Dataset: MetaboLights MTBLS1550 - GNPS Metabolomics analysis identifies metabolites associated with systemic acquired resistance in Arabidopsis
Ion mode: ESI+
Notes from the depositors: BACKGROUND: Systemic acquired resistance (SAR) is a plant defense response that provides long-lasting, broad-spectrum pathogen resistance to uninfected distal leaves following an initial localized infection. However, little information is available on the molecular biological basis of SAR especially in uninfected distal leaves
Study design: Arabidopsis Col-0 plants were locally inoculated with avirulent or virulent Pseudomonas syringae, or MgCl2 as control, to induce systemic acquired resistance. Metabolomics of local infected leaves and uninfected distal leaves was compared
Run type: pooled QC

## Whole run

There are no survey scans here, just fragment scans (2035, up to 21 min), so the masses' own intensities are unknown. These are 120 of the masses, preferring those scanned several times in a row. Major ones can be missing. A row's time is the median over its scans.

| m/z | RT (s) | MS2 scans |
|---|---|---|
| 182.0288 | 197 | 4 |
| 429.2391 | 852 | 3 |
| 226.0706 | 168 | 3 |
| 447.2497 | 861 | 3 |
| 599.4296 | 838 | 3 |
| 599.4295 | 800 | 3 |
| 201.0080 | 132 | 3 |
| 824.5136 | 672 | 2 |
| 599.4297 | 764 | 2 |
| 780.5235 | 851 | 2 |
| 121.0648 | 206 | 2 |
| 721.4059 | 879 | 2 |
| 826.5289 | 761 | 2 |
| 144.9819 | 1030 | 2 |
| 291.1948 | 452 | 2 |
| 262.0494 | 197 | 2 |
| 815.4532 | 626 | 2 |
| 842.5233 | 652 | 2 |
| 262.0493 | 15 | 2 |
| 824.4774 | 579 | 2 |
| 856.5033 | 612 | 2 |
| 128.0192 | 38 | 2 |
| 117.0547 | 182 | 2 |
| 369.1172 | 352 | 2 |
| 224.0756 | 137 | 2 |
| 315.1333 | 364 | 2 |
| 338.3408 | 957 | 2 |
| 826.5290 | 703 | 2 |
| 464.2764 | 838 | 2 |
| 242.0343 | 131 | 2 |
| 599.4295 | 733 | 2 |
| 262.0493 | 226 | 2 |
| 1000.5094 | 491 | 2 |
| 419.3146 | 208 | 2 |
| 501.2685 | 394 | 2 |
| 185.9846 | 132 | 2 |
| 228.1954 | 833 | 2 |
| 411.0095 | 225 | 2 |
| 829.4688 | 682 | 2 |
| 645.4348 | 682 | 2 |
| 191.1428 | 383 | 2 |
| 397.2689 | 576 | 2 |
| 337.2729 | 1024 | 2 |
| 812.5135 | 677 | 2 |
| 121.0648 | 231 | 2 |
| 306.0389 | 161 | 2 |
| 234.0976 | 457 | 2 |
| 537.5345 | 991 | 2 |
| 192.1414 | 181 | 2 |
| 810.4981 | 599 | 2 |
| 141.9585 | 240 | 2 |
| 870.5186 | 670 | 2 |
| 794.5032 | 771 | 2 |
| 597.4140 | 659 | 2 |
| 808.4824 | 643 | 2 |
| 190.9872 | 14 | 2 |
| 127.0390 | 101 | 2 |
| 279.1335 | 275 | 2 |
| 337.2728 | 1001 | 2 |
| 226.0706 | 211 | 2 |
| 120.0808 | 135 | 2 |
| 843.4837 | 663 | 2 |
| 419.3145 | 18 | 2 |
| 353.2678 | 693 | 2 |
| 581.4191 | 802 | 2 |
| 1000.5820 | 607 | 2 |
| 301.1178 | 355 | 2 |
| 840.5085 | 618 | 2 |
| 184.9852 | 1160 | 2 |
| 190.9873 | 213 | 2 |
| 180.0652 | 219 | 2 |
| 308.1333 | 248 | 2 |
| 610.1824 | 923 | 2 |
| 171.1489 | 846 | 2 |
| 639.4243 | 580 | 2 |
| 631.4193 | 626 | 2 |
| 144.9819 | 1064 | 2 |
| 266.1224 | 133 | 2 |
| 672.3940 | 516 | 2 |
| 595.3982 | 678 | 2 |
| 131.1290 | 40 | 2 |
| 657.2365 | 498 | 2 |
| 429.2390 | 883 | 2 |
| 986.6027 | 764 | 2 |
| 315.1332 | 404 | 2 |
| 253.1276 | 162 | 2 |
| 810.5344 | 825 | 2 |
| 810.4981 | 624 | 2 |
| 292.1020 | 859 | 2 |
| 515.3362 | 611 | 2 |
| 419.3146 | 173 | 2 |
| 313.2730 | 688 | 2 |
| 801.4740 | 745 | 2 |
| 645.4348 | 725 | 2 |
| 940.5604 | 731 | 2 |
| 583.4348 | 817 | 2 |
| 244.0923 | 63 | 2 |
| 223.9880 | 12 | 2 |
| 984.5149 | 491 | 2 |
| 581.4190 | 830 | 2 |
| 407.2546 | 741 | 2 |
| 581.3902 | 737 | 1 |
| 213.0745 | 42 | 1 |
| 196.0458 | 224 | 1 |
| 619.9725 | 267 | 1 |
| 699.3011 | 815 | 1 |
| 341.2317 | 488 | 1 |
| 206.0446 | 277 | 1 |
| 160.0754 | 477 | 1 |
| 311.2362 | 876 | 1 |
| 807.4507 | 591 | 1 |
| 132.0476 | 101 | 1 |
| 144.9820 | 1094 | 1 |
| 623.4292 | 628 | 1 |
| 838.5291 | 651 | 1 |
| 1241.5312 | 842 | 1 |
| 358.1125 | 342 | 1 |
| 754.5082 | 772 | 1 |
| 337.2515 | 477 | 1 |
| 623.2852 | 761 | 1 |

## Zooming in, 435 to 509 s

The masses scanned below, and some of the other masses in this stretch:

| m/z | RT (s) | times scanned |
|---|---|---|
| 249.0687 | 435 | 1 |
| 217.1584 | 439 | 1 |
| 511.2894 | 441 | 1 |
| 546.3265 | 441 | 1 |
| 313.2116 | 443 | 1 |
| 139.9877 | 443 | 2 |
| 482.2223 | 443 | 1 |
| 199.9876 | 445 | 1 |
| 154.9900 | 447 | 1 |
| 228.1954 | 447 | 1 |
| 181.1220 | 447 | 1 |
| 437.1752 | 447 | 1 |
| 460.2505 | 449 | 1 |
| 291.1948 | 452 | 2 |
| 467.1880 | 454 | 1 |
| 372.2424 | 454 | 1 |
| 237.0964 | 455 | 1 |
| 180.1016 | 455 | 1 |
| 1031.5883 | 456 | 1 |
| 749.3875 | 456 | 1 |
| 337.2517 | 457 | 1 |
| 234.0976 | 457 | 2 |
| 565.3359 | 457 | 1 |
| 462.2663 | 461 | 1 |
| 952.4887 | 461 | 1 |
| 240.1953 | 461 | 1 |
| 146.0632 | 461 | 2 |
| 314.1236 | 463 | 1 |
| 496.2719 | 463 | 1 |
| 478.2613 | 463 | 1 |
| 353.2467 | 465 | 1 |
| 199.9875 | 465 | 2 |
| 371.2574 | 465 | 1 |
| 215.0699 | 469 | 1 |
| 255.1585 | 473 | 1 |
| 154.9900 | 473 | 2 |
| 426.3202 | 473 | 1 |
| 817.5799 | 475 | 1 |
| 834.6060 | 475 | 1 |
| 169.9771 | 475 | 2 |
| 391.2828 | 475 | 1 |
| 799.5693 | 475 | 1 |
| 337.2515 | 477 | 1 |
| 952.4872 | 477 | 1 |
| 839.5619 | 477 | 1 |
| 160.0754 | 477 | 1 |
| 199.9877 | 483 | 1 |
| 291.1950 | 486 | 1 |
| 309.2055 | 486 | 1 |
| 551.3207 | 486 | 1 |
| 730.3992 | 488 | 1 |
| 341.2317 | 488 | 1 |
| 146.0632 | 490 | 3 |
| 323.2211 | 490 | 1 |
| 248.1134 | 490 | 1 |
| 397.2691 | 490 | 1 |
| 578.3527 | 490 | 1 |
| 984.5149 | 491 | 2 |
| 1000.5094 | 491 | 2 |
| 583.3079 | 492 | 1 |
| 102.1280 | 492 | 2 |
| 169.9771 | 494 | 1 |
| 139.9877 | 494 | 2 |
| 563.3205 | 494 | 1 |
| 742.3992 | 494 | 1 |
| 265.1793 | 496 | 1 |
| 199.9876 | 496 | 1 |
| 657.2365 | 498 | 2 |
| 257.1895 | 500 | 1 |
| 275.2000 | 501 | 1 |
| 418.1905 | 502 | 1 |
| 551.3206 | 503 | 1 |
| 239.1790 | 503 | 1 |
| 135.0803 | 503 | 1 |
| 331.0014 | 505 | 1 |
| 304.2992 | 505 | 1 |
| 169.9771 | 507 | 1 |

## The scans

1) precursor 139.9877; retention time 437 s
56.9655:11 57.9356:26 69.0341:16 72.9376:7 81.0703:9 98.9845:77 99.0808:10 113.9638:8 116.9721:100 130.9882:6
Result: No formula scored well. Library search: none.

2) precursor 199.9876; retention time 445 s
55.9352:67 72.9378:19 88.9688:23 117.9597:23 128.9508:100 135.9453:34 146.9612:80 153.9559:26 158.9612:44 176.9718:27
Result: Reads as inorganic or metal-containing ion. Confidence 0.80.

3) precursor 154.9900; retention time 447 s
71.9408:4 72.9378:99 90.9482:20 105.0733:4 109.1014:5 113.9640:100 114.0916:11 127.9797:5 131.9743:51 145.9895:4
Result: Reads as inorganic or metal-containing ion. Confidence 0.80.

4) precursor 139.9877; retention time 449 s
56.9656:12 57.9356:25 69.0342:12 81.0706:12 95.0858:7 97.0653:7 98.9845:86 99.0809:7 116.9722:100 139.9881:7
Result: No formula scored well. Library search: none.

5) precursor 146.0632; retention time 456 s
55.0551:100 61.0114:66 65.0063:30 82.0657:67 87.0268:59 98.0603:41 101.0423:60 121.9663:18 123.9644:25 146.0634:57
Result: [M+H]+ of C6H11NOS; best candidate, uncertain: 5-methylsulfinylpentyl nitrile, C[S+]([O-])CCCCC#N. Confidence 0.65. Class: Sulfoxides.
Peak assignments:
- 146.0634 C6H12NOS+ precursor
- 101.0423 C5H9S+
- 98.0603 C5H8NO+
- 87.0268 C4H7S+
- 82.0657 C5H8N+
- 65.0063 CH5OS+
- 61.0114 C2H5S+
- 55.0551 C4H7+
Possible structures for C6H11NOS [M+H]+ (probability):
- 5-methylsulfinylpentyl nitrile, C[S+]([O-])CCCCC#N: 0.65
- not listed: 0.35

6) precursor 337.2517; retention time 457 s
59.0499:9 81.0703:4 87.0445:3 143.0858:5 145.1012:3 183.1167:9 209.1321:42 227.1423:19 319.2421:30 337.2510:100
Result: Losses from the precursor: H2O to 319.2421. Low-mass fragments fit 145.1012 C11H13+, 143.0858 C11H11+, 87.0445 C4H7O2+, 81.0703 C6H9+. No formula scored well. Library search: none.

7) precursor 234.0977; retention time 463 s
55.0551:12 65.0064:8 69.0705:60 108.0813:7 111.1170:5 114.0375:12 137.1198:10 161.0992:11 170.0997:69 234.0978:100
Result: Likely 1-isothiocyanato-8-methanesulfinyloctane, C[S+]([O-])CCCCCCCCN=C=S (C10H19NOS2, [M+H]+). Confidence 0.71.
Peak assignments:
- 234.0978 C10H20NOS2+ precursor
- 170.0997 C9H16NS+ (piece *CCCCCCCCN=C=S)
- 161.0992 C8H17OS+ (piece *CCCCCCC[S+](C)[O-])
- 114.0375 C5H8NS+ (piece *CCCCN=C=S)
- 111.1170 C8H15+
- 108.0813 C7H10N+
- 69.0705 C5H9+
- 65.0064 CH5OS+
- 55.0551 C4H7+
Possible structures for C10H19NOS2 [M+H]+ (probability):
- 1-isothiocyanato-8-methanesulfinyloctane, C[S+]([O-])CCCCCCCCN=C=S: 0.71
- not listed: 0.29

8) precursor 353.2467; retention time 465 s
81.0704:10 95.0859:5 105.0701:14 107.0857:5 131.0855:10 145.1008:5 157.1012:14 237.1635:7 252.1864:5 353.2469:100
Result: Composition C24H33O2+; not identified further. Confidence 0.99. Class: Steroids and steroid derivatives. Possibly formed in the source.
Peak assignments:
- 353.2469 C24H33O2+ precursor
- 237.1635 C18H21+
- 157.1012 C12H13+
- 145.1008 C11H13+
- 131.0855 C10H11+
- 107.0857 C8H11+
- 105.0701 C8H9+
- 95.0859 C7H11+
- 81.0704 C6H9+

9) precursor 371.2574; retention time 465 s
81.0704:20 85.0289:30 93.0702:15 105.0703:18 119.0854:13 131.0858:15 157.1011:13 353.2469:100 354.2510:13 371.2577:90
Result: C24H35O3+; most likely C24H38O5 as [M+H-2H2O]+. No structure assigned. Confidence 0.82.
Peak assignments:
- 371.2577 C24H35O3+ precursor
- 353.2469 C24H33O2+
- 157.1011 C12H13+
- 131.0858 C10H11+
- 119.0854 C9H11+
- 105.0703 C8H9+
- 93.0702 C7H9+
- 85.0289 C4H5O2+
- 81.0704 C6H9+
Possible structures (probability):
- 3beta,7alpha,12alpha-Trihydroxychol-5-en-24-oic Acid, CC(CCC(=O)O)C1CCC2C3C(O)C=C4CC(O)CCC4(C)C3CC(O)C12C as [M+H-2H2O]+: 0.06
- 3-Oxo-5beta-chola-7,9(11)-dien-24-oic Acid, CC(CCC(=O)O)C1CCC2C3=CCC4CC(=O)CCC4(C)C3=CCC21C as [M+H]+: 0.04
- not listed: 0.90

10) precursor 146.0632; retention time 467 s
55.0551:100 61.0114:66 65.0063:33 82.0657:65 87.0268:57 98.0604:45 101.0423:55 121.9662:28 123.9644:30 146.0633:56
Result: [M+H]+ of C6H11NOS; best candidate, uncertain: 5-methylsulfinylpentyl nitrile, C[S+]([O-])CCCCC#N. Confidence 0.54.
Peak assignments:
- 146.0633 C6H12NOS+ precursor
- 101.0423 C5H9S+
- 98.0604 C5H8NO+
- 87.0268 C4H7S+
- 82.0657 C5H8N+
- 65.0063 CH5OS+
- 61.0114 C2H5S+
- 55.0551 C4H7+
Possible structures for C6H11NOS [M+H]+ (probability):
- 5-methylsulfinylpentyl nitrile, C[S+]([O-])CCCCC#N: 0.54
- not listed: 0.46

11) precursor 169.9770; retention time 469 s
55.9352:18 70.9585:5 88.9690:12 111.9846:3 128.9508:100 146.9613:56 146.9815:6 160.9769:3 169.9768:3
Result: Reads as inorganic or metal-containing ion. Confidence 0.80.

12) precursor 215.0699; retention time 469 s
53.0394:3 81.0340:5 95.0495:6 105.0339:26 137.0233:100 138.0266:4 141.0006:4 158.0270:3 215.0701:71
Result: Composition C13H11O3+; not identified further. Confidence 1.00. Class: Benzene and substituted derivatives.
Peak assignments:
- 215.0701 C13H11O3+ precursor
- 137.0233 C7H5O3+
- 105.0339 C7H5O+
- 95.0495 C6H7O+
- 81.0340 C5H5O+

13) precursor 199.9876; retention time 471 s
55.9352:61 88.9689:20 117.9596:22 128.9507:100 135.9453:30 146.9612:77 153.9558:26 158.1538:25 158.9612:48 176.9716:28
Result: Reads as inorganic or metal-containing ion. Confidence 0.80.

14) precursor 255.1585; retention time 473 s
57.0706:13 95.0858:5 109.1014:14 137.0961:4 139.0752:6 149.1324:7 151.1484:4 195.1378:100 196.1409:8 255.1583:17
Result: Composition C14H23O4+; not identified further. Confidence 0.99.
Peak assignments:
- 255.1583 C14H23O4+ precursor
- 195.1378 C12H19O2+
- 151.1484 C11H19+
- 149.1324 C11H17+
- 139.0752 C8H11O2+
- 137.0961 C9H13O+
- 109.1014 C8H13+
- 95.0858 C7H11+
- 57.0706 C4H9+

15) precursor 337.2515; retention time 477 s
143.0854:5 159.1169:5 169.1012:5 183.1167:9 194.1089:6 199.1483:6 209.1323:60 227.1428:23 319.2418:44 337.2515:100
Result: Ion formula probably C24H33O+. Confidence 0.84.
Peak assignments:
- 337.2515 C24H33O+ precursor
- 319.2418 C24H31+
- 227.1428 C16H19O+
- 209.1323 C16H17+
- 199.1483 C15H19+
- 183.1167 C14H15+
- 169.1012 C13H13+
- 159.1169 C12H15+
- 143.0854 C11H11+

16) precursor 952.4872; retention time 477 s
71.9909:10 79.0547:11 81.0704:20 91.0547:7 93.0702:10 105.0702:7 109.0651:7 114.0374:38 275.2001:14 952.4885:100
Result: Low-mass fragments fit 109.0651 C7H9O+, 105.0702 C8H9+, 93.0702 C7H9+, 91.0547 C7H7+, 81.0704 C6H9+, 79.0547 C6H7+. No formula scored well. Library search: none.

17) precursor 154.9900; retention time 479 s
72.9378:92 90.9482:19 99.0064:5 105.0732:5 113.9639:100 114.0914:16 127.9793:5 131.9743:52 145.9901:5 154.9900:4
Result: Reads as inorganic or metal-containing ion. Confidence 0.80.

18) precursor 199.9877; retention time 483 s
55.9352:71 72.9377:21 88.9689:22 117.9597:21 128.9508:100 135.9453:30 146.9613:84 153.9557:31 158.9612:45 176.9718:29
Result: Reads as inorganic or metal-containing ion. Confidence 0.80.

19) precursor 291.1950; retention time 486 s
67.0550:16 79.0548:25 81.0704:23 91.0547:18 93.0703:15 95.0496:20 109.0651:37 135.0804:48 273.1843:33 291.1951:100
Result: Composition C18H27O3+; not identified further. Confidence 1.00.
Peak assignments:
- 291.1951 C18H27O3+ precursor
- 135.0804 C9H11O+
- 109.0651 C7H9O+
- 95.0496 C6H7O+
- 93.0703 C7H9+
- 91.0547 C7H7+
- 81.0704 C6H9+
- 79.0548 C6H7+
- 67.0550 C5H7+

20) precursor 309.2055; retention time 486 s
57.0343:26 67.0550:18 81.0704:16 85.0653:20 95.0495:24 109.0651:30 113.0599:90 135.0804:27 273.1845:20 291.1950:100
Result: Composition C18H29O4+; not identified further. Confidence 0.97.
Peak assignments:
- 291.1950 C18H27O3+
- 273.1845 C18H25O2+
- 135.0804 C9H11O+
- 113.0599 C6H9O2+
- 109.0651 C7H9O+
- 95.0495 C6H7O+
- 85.0653 C5H9O+
- 81.0704 C6H9+
- 67.0550 C5H7+
- 57.0343 C3H5O+

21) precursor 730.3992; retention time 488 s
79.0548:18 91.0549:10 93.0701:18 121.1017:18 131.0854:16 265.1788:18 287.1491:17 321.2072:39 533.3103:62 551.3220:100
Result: Ion formula probably C36H60NO14+. Confidence 0.53.
Peak assignments:
- 551.3220 C30H47O9+
- 533.3103 C30H45O8+
- 321.2072 C19H29O4+
- 287.1491 C14H23O6+
- 131.0854 C10H11+
- 121.1017 C9H13+
- 93.0701 C7H9+
- 91.0549 C7H7+
- 79.0548 C6H7+

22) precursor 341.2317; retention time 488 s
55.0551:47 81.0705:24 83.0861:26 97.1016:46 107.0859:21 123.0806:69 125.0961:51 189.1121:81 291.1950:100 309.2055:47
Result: Composition C19H33O5+; not identified further. Confidence 0.99.
Peak assignments:
- 309.2055 C18H29O4+
- 291.1950 C18H27O3+
- 189.1121 C9H17O4+
- 125.0961 C8H13O+
- 123.0806 C8H11O+
- 107.0859 C8H11+
- 97.1016 C7H13+
- 83.0861 C6H11+
- 81.0705 C6H9+
- 55.0551 C4H7+

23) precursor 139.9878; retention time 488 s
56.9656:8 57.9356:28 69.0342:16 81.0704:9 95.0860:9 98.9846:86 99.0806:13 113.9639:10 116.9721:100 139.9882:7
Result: No formula scored well. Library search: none.

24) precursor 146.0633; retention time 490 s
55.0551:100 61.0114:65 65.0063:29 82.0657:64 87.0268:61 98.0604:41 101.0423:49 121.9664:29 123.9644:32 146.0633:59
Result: [M+H]+ of C6H11NOS; best candidate, uncertain: 5-methylsulfinylpentyl nitrile, C[S+]([O-])CCCCC#N. Confidence 0.54.
Peak assignments:
- 146.0633 C6H12NOS+ precursor
- 101.0423 C5H9S+
- 98.0604 C5H8NO+
- 87.0268 C4H7S+
- 82.0657 C5H8N+
- 65.0063 CH5OS+
- 61.0114 C2H5S+
- 55.0551 C4H7+
Possible structures for C6H11NOS [M+H]+ (probability):
- 5-methylsulfinylpentyl nitrile, C[S+]([O-])CCCCC#N: 0.54
- not listed: 0.46

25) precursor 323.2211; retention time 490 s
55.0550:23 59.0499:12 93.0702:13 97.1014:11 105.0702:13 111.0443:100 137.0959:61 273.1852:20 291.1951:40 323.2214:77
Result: Composition C19H31O4+; not identified further. Confidence 0.98.
Peak assignments:
- 323.2214 C19H31O4+ precursor
- 291.1951 C18H27O3+
- 273.1852 C18H25O2+
- 137.0959 C9H13O+
- 111.0443 C6H7O2+
- 105.0702 C8H9+
- 97.1014 C7H13+
- 93.0702 C7H9+
- 59.0499 C3H7O+
- 55.0550 C4H7+

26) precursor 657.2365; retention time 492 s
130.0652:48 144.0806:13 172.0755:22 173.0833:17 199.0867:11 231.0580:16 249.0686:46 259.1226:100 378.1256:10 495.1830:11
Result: Low-mass fragments fit 144.0806 C10H10N+, 130.0652 C9H8N+. No formula scored well. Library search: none.

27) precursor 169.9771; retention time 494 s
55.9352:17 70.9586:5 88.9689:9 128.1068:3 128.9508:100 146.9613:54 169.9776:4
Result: Reads as inorganic or metal-containing ion. Confidence 0.80.

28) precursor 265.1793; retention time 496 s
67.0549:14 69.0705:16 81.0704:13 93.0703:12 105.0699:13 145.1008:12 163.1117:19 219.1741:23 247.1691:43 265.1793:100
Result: Composition C16H25O3+; not identified further. Confidence 1.00.
Peak assignments:
- 265.1793 C16H25O3+ precursor
- 247.1691 C16H23O2+
- 219.1741 C15H23O+
- 163.1117 C11H15O+
- 145.1008 C11H13+
- 105.0699 C8H9+
- 93.0703 C7H9+
- 81.0704 C6H9+
- 69.0705 C5H9+
- 67.0549 C5H7+

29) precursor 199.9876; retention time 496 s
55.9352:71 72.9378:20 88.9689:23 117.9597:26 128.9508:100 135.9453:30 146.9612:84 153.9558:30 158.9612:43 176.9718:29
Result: Reads as inorganic or metal-containing ion. Confidence 0.80.

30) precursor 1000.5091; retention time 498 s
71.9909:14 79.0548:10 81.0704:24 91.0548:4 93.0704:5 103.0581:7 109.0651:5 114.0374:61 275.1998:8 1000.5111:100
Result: Low-mass fragments fit 109.0651 C7H9O+, 93.0704 C7H9+, 91.0548 C7H7+, 81.0704 C6H9+, 79.0548 C6H7+. No formula scored well. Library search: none.

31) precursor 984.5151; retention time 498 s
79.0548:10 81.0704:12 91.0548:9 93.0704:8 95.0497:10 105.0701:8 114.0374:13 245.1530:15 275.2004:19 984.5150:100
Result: Low-mass fragments fit 105.0701 C8H9+, 95.0497 C6H7O+, 93.0704 C7H9+, 91.0548 C7H7+, 81.0704 C6H9+, 79.0548 C6H7+. No formula scored well. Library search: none.

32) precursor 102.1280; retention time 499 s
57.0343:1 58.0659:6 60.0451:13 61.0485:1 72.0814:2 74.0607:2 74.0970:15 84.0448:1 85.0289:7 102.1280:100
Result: Likely Triethylamine, CCN(CC)CC (C6H15N, [M+H]+). Confidence 0.80. Class: Organonitrogen compounds.
Peak assignments:
- 102.1280 C6H16N+ precursor
- 74.0970 C4H12N+
- 72.0814 C4H10N+
- 58.0659 C3H8N+
Possible structures for C6H15N [M+H]+ (probability):
- Triethylamine, CCN(CC)CC: 0.80
- not listed: 0.20

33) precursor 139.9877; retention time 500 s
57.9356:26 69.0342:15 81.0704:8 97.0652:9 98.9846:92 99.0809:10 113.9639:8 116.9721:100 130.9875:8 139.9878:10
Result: No formula scored well. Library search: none.

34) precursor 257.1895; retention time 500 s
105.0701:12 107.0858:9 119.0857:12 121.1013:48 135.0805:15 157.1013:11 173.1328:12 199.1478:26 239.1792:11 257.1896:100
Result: Composition C18H25O+; not identified further. Confidence 1.00. Class: Prenol lipids.
Peak assignments:
- 257.1896 C18H25O+ precursor
- 239.1792 C18H23+
- 199.1478 C15H19+
- 173.1328 C13H17+
- 157.1013 C12H13+
- 135.0805 C9H11O+
- 121.1013 C9H13+
- 119.0857 C9H11+
- 107.0858 C8H11+
- 105.0701 C8H9+

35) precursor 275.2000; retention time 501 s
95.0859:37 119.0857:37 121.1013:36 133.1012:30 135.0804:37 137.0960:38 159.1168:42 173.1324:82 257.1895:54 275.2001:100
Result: Composition C18H27O2+; not identified further. Confidence 1.00. Class: Prenol lipids.
Peak assignments:
- 275.2001 C18H27O2+ precursor
- 257.1895 C18H25O+
- 173.1324 C13H17+
- 159.1168 C12H15+
- 137.0960 C9H13O+
- 135.0804 C9H11O+
- 133.1012 C10H13+
- 121.1013 C9H13+
- 119.0857 C9H11+
- 95.0859 C7H11+

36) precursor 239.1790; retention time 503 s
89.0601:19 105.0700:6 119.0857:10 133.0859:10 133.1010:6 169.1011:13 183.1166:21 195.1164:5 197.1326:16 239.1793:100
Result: Composition C18H23+; not identified further. Confidence 1.00.
Peak assignments:
- 239.1793 C18H23+ precursor
- 197.1326 C15H17+
- 195.1164 C15H15+
- 183.1166 C14H15+
- 169.1011 C13H13+
- 133.1010 C10H13+
- 119.0857 C9H11+
- 105.0700 C8H9+

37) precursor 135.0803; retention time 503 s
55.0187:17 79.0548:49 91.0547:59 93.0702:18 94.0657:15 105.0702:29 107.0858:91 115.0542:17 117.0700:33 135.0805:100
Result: Composition C9H11O+; not identified further. Confidence 1.00.
Peak assignments:
- 135.0805 C9H11O+ precursor
- 117.0700 C9H9+
- 107.0858 C8H11+
- 105.0702 C8H9+
- 93.0702 C7H9+
- 91.0547 C7H7+
- 79.0548 C6H7+
- 55.0187 C3H3O+

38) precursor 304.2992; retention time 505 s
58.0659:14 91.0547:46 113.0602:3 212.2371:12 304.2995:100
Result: Benzododecinium, CCCCCCCCCCCC[N+](C)(C)Cc1ccccc1 or a close isomer (C21H38N, [M]+). Confidence 0.97. Class: Benzene and substituted derivatives.
Peak assignments:
- 304.2995 C21H38N+ precursor
- 212.2371 C14H30N+
- 91.0547 C7H7+
- 58.0659 C3H8N+

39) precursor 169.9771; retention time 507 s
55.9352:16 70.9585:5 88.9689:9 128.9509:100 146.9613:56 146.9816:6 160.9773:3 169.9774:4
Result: Reads as inorganic or metal-containing ion. Confidence 0.80.

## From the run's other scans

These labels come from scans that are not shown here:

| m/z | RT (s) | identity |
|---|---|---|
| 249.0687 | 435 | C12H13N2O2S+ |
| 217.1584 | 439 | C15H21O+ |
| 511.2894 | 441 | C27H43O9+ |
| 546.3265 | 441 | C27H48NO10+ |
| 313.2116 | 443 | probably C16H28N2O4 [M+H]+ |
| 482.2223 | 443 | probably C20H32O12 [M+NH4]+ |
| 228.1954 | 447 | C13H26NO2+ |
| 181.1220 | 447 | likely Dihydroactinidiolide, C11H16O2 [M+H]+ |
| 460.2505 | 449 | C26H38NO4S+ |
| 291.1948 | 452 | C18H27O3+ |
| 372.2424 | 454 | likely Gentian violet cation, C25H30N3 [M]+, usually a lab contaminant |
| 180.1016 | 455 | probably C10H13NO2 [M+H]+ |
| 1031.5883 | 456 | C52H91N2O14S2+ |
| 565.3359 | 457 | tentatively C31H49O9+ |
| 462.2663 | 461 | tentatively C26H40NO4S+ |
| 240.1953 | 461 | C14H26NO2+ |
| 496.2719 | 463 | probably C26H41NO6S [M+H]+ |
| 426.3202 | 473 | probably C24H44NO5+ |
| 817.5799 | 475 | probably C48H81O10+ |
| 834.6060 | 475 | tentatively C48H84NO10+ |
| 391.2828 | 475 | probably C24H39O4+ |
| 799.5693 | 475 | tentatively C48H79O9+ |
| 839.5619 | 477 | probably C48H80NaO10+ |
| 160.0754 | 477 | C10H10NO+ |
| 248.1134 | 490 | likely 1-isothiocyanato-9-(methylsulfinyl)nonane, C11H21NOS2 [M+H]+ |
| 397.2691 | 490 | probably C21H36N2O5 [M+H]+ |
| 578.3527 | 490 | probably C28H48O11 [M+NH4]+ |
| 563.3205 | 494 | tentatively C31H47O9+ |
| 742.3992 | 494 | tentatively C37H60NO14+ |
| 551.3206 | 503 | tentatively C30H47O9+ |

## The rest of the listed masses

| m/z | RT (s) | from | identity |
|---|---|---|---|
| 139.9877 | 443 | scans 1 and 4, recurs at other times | no label (perhaps background, or a peak's tail) |
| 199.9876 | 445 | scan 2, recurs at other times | probably an inorganic or metal-containing ion (perhaps background, or a peak's tail) |
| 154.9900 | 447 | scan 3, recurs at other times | probably an inorganic or metal-containing ion (perhaps background, or a peak's tail) |
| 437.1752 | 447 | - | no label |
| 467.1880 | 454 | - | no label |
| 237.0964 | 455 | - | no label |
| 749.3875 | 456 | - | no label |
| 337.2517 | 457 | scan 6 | no label |
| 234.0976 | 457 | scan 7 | likely 1-isothiocyanato-8-methanesulfinyloctane, C10H19NOS2 [M+H]+ |
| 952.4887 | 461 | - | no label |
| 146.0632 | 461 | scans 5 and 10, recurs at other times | tentatively 5-methylsulfinylpentyl nitrile, C6H11NOS [M+H]+ (perhaps background, or a peak's tail) |
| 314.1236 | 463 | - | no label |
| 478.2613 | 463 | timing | probably [M+H-H2O]+ of the molecule that gives 496.2719 (C26H41NO6S) |
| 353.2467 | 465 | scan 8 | C24H33O2+ |
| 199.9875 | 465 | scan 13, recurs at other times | probably an inorganic or metal-containing ion (perhaps background, or a peak's tail) |
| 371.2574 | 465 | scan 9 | probably C24H38O5 [M+H-2H2O]+ |
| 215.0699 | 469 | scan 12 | C13H11O3+ |
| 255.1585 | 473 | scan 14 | C14H23O4+ |
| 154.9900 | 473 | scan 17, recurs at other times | probably an inorganic or metal-containing ion (perhaps background, or a peak's tail) |
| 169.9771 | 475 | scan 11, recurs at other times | probably an inorganic or metal-containing ion (perhaps background, or a peak's tail) |
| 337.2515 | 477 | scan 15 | tentatively C24H33O+ |
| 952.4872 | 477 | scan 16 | no label |
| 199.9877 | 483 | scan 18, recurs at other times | probably an inorganic or metal-containing ion (perhaps background, or a peak's tail) |
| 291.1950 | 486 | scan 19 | C18H27O3+ |
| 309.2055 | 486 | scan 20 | C18H29O4+ |
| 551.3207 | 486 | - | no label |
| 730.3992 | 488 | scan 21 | tentatively C36H60NO14+ |
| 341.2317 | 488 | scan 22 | C19H33O5+ |
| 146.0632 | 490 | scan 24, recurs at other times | tentatively 5-methylsulfinylpentyl nitrile, C6H11NOS [M+H]+ (perhaps background, or a peak's tail) |
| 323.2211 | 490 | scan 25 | C19H31O4+ |
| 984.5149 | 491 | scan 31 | no label |
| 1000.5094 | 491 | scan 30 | no label |
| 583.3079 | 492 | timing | probably [M+Na]+ of the molecule that gives 578.3527 (C28H48O11) |
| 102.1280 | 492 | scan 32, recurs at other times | likely Triethylamine, C6H15N [M+H]+, usually a lab contaminant (perhaps background, or a peak's tail) |
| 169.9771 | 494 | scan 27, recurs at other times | probably an inorganic or metal-containing ion (perhaps background, or a peak's tail) |
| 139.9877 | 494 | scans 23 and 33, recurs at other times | no label (perhaps background, or a peak's tail) |
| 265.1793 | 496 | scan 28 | C16H25O3+ |
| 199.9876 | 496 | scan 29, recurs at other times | probably an inorganic or metal-containing ion (perhaps background, or a peak's tail) |
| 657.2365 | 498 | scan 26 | no label |
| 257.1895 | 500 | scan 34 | C18H25O+ |
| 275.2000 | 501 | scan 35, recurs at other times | C18H27O2+ (perhaps background, or a peak's tail) |
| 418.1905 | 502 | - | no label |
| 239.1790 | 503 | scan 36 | C18H23+ |
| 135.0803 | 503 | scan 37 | C9H11O+ |
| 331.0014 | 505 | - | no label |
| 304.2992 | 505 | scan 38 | Benzododecinium or an isomer, C21H38N [M]+, usually a lab contaminant |
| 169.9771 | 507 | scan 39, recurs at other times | probably an inorganic or metal-containing ion (perhaps background, or a peak's tail) |

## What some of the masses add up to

- At 463 s, 2 masses probably come from one molecule, C26H41NO6S: 496.2719 [M+H]+ and 478.2613 [M+H-H2O]+.
- At 490 s, 2 masses probably come from one molecule, C28H48O11: 578.3527 [M+NH4]+ and 583.3079 [M+Na]+.